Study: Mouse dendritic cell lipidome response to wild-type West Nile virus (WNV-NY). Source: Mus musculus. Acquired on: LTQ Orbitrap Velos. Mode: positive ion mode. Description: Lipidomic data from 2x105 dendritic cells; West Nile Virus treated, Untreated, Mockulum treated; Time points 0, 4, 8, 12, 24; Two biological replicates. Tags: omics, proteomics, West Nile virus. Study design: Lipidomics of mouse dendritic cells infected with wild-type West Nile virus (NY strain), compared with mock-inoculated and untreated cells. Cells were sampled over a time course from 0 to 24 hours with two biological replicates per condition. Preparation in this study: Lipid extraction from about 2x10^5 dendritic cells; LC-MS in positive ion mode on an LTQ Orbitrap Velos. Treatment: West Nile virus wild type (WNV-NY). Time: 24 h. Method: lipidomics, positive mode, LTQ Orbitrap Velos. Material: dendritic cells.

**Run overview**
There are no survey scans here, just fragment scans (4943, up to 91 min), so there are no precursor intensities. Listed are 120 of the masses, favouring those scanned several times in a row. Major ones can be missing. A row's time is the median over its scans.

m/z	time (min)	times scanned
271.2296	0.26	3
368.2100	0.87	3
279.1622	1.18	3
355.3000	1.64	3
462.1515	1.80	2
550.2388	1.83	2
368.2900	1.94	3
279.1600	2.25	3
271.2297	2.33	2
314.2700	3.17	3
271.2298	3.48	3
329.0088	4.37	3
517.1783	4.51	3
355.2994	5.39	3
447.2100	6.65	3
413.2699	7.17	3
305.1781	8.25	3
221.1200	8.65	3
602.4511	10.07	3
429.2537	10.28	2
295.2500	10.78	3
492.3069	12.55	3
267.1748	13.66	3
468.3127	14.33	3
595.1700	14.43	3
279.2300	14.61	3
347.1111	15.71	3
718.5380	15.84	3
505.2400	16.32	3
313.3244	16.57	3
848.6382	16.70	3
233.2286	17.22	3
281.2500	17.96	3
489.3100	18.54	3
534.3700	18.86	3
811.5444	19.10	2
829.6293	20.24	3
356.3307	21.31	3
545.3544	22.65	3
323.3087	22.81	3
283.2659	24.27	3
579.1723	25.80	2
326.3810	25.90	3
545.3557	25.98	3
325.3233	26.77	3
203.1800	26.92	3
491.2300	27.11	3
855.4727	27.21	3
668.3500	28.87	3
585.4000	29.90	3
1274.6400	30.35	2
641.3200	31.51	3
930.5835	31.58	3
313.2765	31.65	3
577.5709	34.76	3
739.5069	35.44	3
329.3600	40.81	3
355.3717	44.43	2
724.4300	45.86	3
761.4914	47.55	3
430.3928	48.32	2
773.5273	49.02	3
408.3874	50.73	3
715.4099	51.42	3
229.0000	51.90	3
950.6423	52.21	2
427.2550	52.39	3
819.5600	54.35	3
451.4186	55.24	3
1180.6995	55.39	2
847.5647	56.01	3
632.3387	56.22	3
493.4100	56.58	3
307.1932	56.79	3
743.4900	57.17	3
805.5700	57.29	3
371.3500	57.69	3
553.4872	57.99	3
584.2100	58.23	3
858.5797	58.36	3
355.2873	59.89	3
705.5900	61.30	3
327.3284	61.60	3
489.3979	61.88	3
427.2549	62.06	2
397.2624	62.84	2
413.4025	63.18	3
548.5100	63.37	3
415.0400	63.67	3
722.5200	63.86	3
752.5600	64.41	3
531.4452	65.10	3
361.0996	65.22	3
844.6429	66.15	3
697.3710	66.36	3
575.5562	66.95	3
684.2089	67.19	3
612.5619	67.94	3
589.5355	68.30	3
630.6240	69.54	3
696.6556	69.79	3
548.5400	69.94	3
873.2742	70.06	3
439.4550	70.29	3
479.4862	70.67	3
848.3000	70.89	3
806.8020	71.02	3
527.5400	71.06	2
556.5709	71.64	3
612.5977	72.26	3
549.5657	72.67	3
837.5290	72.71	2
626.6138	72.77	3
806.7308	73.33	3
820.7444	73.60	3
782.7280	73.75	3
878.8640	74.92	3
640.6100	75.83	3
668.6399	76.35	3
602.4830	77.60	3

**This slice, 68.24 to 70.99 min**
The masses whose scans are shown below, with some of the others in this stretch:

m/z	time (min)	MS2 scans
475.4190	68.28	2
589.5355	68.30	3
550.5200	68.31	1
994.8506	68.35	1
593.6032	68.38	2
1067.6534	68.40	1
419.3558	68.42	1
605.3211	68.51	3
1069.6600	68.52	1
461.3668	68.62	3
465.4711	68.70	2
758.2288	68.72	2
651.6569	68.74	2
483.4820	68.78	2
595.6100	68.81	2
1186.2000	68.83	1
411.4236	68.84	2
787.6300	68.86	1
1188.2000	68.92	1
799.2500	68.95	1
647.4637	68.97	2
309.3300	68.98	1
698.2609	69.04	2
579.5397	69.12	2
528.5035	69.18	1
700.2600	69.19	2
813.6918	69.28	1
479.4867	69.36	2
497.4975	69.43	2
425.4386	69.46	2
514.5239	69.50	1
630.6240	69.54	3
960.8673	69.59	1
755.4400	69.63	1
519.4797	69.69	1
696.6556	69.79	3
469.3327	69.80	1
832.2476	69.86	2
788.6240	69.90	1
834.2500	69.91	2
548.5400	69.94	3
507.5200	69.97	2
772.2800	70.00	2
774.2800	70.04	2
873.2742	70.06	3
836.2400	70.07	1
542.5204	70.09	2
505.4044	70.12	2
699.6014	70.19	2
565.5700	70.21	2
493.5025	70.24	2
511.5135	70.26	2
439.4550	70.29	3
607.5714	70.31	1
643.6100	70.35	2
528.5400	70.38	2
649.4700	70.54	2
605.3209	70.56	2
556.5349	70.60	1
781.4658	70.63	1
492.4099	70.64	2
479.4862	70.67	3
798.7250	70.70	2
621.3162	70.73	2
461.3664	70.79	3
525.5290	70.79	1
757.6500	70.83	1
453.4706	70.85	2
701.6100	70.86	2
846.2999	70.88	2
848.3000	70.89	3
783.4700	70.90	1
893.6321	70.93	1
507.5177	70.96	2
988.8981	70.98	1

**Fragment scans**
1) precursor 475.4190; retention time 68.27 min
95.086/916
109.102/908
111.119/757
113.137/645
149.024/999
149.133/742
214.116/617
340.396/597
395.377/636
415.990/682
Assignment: Ion formula probably C31H55O3+.

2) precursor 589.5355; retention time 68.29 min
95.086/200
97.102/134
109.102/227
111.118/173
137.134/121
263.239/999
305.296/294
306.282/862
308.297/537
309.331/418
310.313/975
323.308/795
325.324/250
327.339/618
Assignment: Ranked ion formulas (unconfirmed): C37H69N2O3+ 0.75. If right, neutral C37H68N2O3, [M+H]+. Assuming C37H69N2O3+: assigned product ions: 327.339 C20H43N2O+, 323.308 C20H39N2O+, 310.313 C20H40NO+, 308.297 C20H38NO+, 306.282 C20H36NO+, 263.239 C18H31O+. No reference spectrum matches.

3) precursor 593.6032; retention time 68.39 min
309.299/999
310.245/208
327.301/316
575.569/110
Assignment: The ion is C38H77N2O2+. This scan alone may not settle the call. Some main peaks are unassigned, so the spectrum may be mixed.

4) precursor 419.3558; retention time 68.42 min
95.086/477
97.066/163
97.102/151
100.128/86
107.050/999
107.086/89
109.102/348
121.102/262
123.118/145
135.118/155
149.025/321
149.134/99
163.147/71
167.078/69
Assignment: Peaks explained: 107.050 C7H7O+, 95.086 C7H11+. The ion is C27H47O3+.

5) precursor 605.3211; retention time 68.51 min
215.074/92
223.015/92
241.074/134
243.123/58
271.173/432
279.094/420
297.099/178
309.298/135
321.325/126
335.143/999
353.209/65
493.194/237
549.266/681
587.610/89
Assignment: Ion formula probably C33H51O6P2+. This scan alone may not settle the call.

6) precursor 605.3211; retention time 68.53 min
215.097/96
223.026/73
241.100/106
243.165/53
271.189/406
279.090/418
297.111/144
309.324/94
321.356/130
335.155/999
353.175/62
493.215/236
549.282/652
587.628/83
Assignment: The ion is C33H51O6P2+. This scan alone may not settle the call.

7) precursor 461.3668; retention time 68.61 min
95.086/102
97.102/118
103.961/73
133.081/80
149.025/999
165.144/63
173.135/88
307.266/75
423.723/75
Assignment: Fragments: 307.266 C20H35O2+, 149.025 C8H5O3+, 97.102 C7H13+, 95.086 C7H11+. Ion formula probably C29H49O4+.
Chance of each structure for C29H48O4 [M+H]+:
- 2-henicosoxycarbonylbenzoic acid, CCCCCCCCCCCCCCCCCCCCCOC(=O)c1ccccc1C(=O)O (0.10)
- 1-O-decyl 2-O-undecyl benzene-1,2-dicarboxylate, CCCCCCCCCCCOC(=O)c1ccccc1C(=O)OCCCCCCCCCC (0.07)
- other (0.83)

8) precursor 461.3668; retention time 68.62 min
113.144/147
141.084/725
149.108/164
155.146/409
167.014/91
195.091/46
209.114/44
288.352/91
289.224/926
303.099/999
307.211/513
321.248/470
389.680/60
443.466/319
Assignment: Ion formula probably C29H49O4+. This scan alone may not settle the call. Some main peaks are unassigned, so the spectrum may be mixed.

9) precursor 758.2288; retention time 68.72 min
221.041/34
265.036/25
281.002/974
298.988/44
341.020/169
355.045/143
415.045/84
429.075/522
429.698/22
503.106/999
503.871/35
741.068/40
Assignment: Likely siloxane background ion. This scan alone may not settle the call.

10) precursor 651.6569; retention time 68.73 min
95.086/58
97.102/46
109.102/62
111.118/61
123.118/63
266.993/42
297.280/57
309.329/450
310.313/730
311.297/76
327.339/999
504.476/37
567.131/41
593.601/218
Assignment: Low-mass fragments fit 123.118 C9H15+, 111.118 C8H15+, 109.102 C8H13+, 95.086 C7H11+. Ranked ion formulas (unconfirmed): C40H83N4O2+ 0.31. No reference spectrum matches.

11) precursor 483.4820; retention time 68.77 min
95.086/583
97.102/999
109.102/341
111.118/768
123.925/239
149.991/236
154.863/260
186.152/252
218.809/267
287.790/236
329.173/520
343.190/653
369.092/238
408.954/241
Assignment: Low-mass fragments fit 111.118 C8H15+, 109.102 C8H13+, 97.102 C7H13+, 95.086 C7H11+. No confident formula. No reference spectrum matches.

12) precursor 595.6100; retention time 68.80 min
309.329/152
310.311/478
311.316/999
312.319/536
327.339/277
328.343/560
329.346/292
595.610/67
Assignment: Ion formula probably C38H77N2O2+. What was isolated is the M+2 isotope of that ion.

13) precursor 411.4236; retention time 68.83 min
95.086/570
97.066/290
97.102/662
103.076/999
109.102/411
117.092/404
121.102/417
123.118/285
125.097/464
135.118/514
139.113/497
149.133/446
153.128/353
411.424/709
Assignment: Assigned product ions: 135.118 C10H15+, 103.076 C5H11O2+, 97.102 C7H13+, 95.086 C7H11+. Ion C27H55O2+, likely [M+H]+ of C27H54O2; structure open.
Chance of each structure for C27H54O2 [M+H]+:
- Methyl hexacosanoate, CCCCCCCCCCCCCCCCCCCCCCCCCC(=O)OC (0.33)
- 3-methylbutyl docosanoate, CCCCCCCCCCCCCCCCCCCCCC(=O)OCCC(C)C (0.03)
- other (0.64)

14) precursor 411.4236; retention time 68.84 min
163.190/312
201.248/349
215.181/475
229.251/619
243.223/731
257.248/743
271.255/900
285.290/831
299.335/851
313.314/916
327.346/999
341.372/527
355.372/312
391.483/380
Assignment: Ion formula probably C27H55O2+. This scan alone may not settle the call. Some main peaks are unassigned, so the spectrum may be mixed.

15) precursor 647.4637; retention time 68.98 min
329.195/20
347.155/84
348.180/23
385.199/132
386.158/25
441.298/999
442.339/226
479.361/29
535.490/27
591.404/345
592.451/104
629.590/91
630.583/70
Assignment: The ion is C42H64O3P+. This scan alone may not settle the call.

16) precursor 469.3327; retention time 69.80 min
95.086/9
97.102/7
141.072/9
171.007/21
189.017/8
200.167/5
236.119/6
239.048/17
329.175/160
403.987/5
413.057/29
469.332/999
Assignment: Assigned ions: 329.175 C18H26NaO4+, 189.017 C8H6NaO4+, 141.072 C11H9+, 95.086 C7H11+. Ion formula probably C28H46NaO4+.
Chance of each structure for C28H46O4 [M+Na]+:
- bis(3-ethyl-2-methylheptan-2-yl) benzene-1,2-dicarboxylate, CCCCC(CC)C(C)(C)OC(=O)c1ccccc1C(=O)OC(C)(C)C(CC)CCCC (0.24)
- Didecyl phthalate, CCCCCCCCCCOC(=O)c1ccccc1C(=O)OCCCCCCCCCC (0.06)
- bis(2-propylheptyl) benzene-1,2-dicarboxylate, CCCCCC(CCC)COC(=O)c1ccccc1C(=O)OCC(CCC)CCCCC (0.05)
- other (0.65)

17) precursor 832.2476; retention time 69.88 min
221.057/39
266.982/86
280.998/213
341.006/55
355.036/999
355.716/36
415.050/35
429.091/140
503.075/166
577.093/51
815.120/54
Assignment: Likely siloxane background ion. This scan alone may not settle the call.

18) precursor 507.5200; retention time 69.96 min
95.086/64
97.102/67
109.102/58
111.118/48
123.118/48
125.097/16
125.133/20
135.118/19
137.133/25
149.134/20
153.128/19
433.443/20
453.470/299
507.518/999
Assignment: Peaks explained: 453.470 C30H61O2+, 97.102 C7H13+, 95.086 C7H11+. Ion formula probably C34H67O2+.

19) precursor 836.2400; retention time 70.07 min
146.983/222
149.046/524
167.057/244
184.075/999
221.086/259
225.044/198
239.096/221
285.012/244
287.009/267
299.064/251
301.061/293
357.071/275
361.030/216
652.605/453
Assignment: Low-mass fragments fit 149.046 C5H9O5+. No confident formula. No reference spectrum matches.

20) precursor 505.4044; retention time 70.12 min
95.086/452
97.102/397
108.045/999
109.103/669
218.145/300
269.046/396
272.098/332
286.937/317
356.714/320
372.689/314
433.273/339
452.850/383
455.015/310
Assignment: Ion formula probably C30H53N2O4+. This scan alone may not settle the call.

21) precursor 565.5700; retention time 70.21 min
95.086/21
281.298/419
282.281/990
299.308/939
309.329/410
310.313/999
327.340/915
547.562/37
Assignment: Fragments: 310.313 C20H40NO+, 282.281 C18H36NO+. Likely N-[2-(hexadecanoylamino)ethyl]octadecanamide, CCCCCCCCCCCCCCCCCC(=O)NCCNC(=O)CCCCCCCCCCCCCCC or a close isomer (C36H72N2O2, [M+H]+).

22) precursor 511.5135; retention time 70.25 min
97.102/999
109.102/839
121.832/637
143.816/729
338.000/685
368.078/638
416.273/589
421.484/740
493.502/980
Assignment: Neutral losses: H2O to 493.502. Assigned product ions: 493.502 C33H65O2+, 109.102 C8H13+, 97.102 C7H13+. Ion formula probably C33H67O3+.

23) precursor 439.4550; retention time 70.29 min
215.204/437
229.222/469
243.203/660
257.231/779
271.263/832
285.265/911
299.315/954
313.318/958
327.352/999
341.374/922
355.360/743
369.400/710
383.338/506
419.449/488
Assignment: The ion is C29H59O2+. This scan alone may not settle the call. Some main peaks are unassigned, so the spectrum may be mixed.

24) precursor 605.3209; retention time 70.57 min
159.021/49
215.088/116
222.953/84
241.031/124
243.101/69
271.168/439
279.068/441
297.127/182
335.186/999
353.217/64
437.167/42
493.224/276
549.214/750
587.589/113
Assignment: The ion is C33H51O6P2+. This scan alone may not settle the call.

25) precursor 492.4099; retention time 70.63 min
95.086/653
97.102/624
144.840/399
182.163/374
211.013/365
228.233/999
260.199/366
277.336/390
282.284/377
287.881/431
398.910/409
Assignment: Fragment formulas: 228.233 C14H30NO+, 97.102 C7H13+, 95.086 C7H11+. Ion formula probably C30H54NO4+.

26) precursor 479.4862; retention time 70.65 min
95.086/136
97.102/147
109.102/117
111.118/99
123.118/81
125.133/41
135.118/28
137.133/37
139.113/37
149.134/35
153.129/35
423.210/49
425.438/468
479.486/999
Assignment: Assigned ions: 425.438 C28H57O2+, 109.102 C8H13+, 97.102 C7H13+, 95.086 C7H11+. Ion formula probably C32H63O2+.

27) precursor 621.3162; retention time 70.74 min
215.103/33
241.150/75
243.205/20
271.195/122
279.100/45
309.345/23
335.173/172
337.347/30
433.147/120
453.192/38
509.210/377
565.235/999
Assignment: The ion is C33H51O7P2+. This scan alone may not settle the call. Some main peaks are unassigned, so the spectrum may be mixed.

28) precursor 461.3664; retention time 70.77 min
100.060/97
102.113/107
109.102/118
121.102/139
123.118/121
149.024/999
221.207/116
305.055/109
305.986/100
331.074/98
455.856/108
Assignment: Ion formula probably C29H49O4+. This scan alone may not settle the call.
Chance of each structure for C29H48O4 [M+H]+:
- 1-O-decyl 2-O-undecyl benzene-1,2-dicarboxylate, CCCCCCCCCCCOC(=O)c1ccccc1C(=O)OCCCCCCCCCC (0.19)
- 1-O-decyl 2-O-(9-methyldecyl) benzene-1,2-dicarboxylate, CCCCCCCCCCOC(=O)c1ccccc1C(=O)OCCCCCCCCC(C)C (0.06)
- 2-O-(8-methylnonyl) 1-O-undecyl benzene-1,2-dicarboxylate, CCCCCCCCCCCOC(=O)c1ccccc1C(=O)OCCCCCCCC(C)C (0.04)
- other (0.71)

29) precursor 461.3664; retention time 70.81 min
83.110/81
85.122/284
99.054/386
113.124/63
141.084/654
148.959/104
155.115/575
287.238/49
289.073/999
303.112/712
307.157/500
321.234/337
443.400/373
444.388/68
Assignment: The ion is C29H49O4+. This scan alone may not settle the call. Some main peaks are unassigned, so the spectrum may be mixed.

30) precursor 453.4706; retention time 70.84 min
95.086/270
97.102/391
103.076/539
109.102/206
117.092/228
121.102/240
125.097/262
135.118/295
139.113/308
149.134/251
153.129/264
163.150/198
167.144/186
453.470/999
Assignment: [M+H]+ of C30H60O2; a weak lead is methyl nonacosanoate, CCCCCCCCCCCCCCCCCCCCCCCCCCCCC(=O)OC or something close to it.
Chance of each structure for C30H60O2 [M+H]+:
- methyl nonacosanoate, CCCCCCCCCCCCCCCCCCCCCCCCCCCCC(=O)OC (0.37)
- ethyl octacosanoate, CCCCCCCCCCCCCCCCCCCCCCCCCCCC(=O)OCC (0.06)
- Octyl docosanoate, CCCCCCCCCCCCCCCCCCCCCC(=O)OCCCCCCCC (0.04)
- other (0.53)

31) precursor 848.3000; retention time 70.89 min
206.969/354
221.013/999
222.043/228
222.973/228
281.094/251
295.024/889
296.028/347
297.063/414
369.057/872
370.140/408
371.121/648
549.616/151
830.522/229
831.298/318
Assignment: Likely siloxane background ion. This scan alone may not settle the call.

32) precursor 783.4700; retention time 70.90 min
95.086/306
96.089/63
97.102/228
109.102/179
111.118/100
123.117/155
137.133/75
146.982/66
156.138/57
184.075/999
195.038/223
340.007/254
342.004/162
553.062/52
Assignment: Low-mass fragments fit 123.117 C9H15+, 111.118 C8H15+, 109.102 C8H13+, 97.102 C7H13+, 95.086 C7H11+. No confident formula. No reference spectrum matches.

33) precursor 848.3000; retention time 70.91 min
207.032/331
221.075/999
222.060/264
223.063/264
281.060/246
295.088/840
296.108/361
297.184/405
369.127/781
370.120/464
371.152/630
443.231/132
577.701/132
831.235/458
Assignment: Likely siloxane background ion. This scan alone may not settle the call.

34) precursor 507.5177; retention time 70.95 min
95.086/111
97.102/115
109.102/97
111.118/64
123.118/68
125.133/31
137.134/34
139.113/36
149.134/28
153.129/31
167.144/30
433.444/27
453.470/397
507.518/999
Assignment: Fragment formulas: 453.470 C30H61O2+, 123.118 C9H15+, 111.118 C8H15+, 109.102 C8H13+, 97.102 C7H13+, 95.086 C7H11+. Ion formula probably C34H67O2+.

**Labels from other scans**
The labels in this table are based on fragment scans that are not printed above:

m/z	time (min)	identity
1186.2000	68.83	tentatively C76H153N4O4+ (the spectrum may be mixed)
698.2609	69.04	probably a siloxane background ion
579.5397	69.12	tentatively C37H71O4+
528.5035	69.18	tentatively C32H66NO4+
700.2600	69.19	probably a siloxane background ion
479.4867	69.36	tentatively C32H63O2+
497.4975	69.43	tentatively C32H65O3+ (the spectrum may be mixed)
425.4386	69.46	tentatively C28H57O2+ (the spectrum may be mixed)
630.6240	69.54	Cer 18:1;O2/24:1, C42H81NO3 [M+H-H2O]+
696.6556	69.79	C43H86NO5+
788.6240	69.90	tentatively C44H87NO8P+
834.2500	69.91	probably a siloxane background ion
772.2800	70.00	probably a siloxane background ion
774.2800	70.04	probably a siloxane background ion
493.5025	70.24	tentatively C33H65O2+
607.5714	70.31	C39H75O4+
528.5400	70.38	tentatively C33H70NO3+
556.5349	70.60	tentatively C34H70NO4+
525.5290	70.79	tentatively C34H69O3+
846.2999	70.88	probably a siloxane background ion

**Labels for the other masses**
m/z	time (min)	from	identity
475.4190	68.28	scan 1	tentatively C31H55O3+
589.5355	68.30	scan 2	unknown
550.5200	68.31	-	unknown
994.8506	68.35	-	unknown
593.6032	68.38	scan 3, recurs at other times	probably C38H77N2O2+ (the spectrum may be mixed) (perhaps background, or a peak's tail)
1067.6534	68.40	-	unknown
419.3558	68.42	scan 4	C27H47O3+
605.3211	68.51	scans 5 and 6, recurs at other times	tentatively C33H51O6P2+ (perhaps background, or a peak's tail)
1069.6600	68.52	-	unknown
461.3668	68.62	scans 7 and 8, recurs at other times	tentatively C29H49O4+ (perhaps background, or a peak's tail)
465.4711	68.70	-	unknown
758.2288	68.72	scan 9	probably a siloxane background ion
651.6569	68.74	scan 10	unknown
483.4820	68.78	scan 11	unknown
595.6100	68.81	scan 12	perhaps an isotope peak of C38H77N2O2+
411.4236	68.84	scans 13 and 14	probably C27H54O2 [M+H]+
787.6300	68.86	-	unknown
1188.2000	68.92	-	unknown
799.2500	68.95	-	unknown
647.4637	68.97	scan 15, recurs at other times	probably C42H64O3P+ (perhaps background, or a peak's tail)
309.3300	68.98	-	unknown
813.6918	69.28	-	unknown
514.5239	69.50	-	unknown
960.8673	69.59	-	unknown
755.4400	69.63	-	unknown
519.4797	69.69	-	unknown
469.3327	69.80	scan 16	tentatively C28H46NaO4+
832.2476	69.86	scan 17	probably a siloxane background ion
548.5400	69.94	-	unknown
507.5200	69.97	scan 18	tentatively C34H67O2+
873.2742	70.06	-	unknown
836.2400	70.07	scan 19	unknown
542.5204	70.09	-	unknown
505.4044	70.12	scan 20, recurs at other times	tentatively C30H53N2O4+ (perhaps background, or a peak's tail)
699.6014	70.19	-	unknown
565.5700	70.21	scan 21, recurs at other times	likely N-[2-(hexadecanoylamino)ethyl]octadecanamide or an isomer, C36H72N2O2 [M+H]+, usually a lab contaminant (perhaps background, or a peak's tail)
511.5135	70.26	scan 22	tentatively C33H67O3+
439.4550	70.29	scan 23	probably C29H59O2+ (the spectrum may be mixed)
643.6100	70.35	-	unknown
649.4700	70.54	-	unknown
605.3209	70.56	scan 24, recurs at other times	probably C33H51O6P2+ (perhaps background, or a peak's tail)
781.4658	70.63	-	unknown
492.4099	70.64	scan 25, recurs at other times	tentatively C30H54NO4+ (perhaps background, or a peak's tail)
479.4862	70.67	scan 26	tentatively C32H63O2+
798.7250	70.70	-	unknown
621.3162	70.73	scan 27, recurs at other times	probably C33H51O7P2+ (the spectrum may be mixed) (perhaps background, or a peak's tail)
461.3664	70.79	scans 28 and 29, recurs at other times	tentatively C29H49O4+ (perhaps background, or a peak's tail)
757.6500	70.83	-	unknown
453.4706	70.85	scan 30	tentatively methyl nonacosanoate or an isomer, C30H60O2 [M+H]+
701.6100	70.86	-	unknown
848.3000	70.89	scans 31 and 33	probably a siloxane background ion
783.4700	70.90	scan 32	unknown
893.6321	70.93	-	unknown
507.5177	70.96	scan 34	tentatively C34H67O2+
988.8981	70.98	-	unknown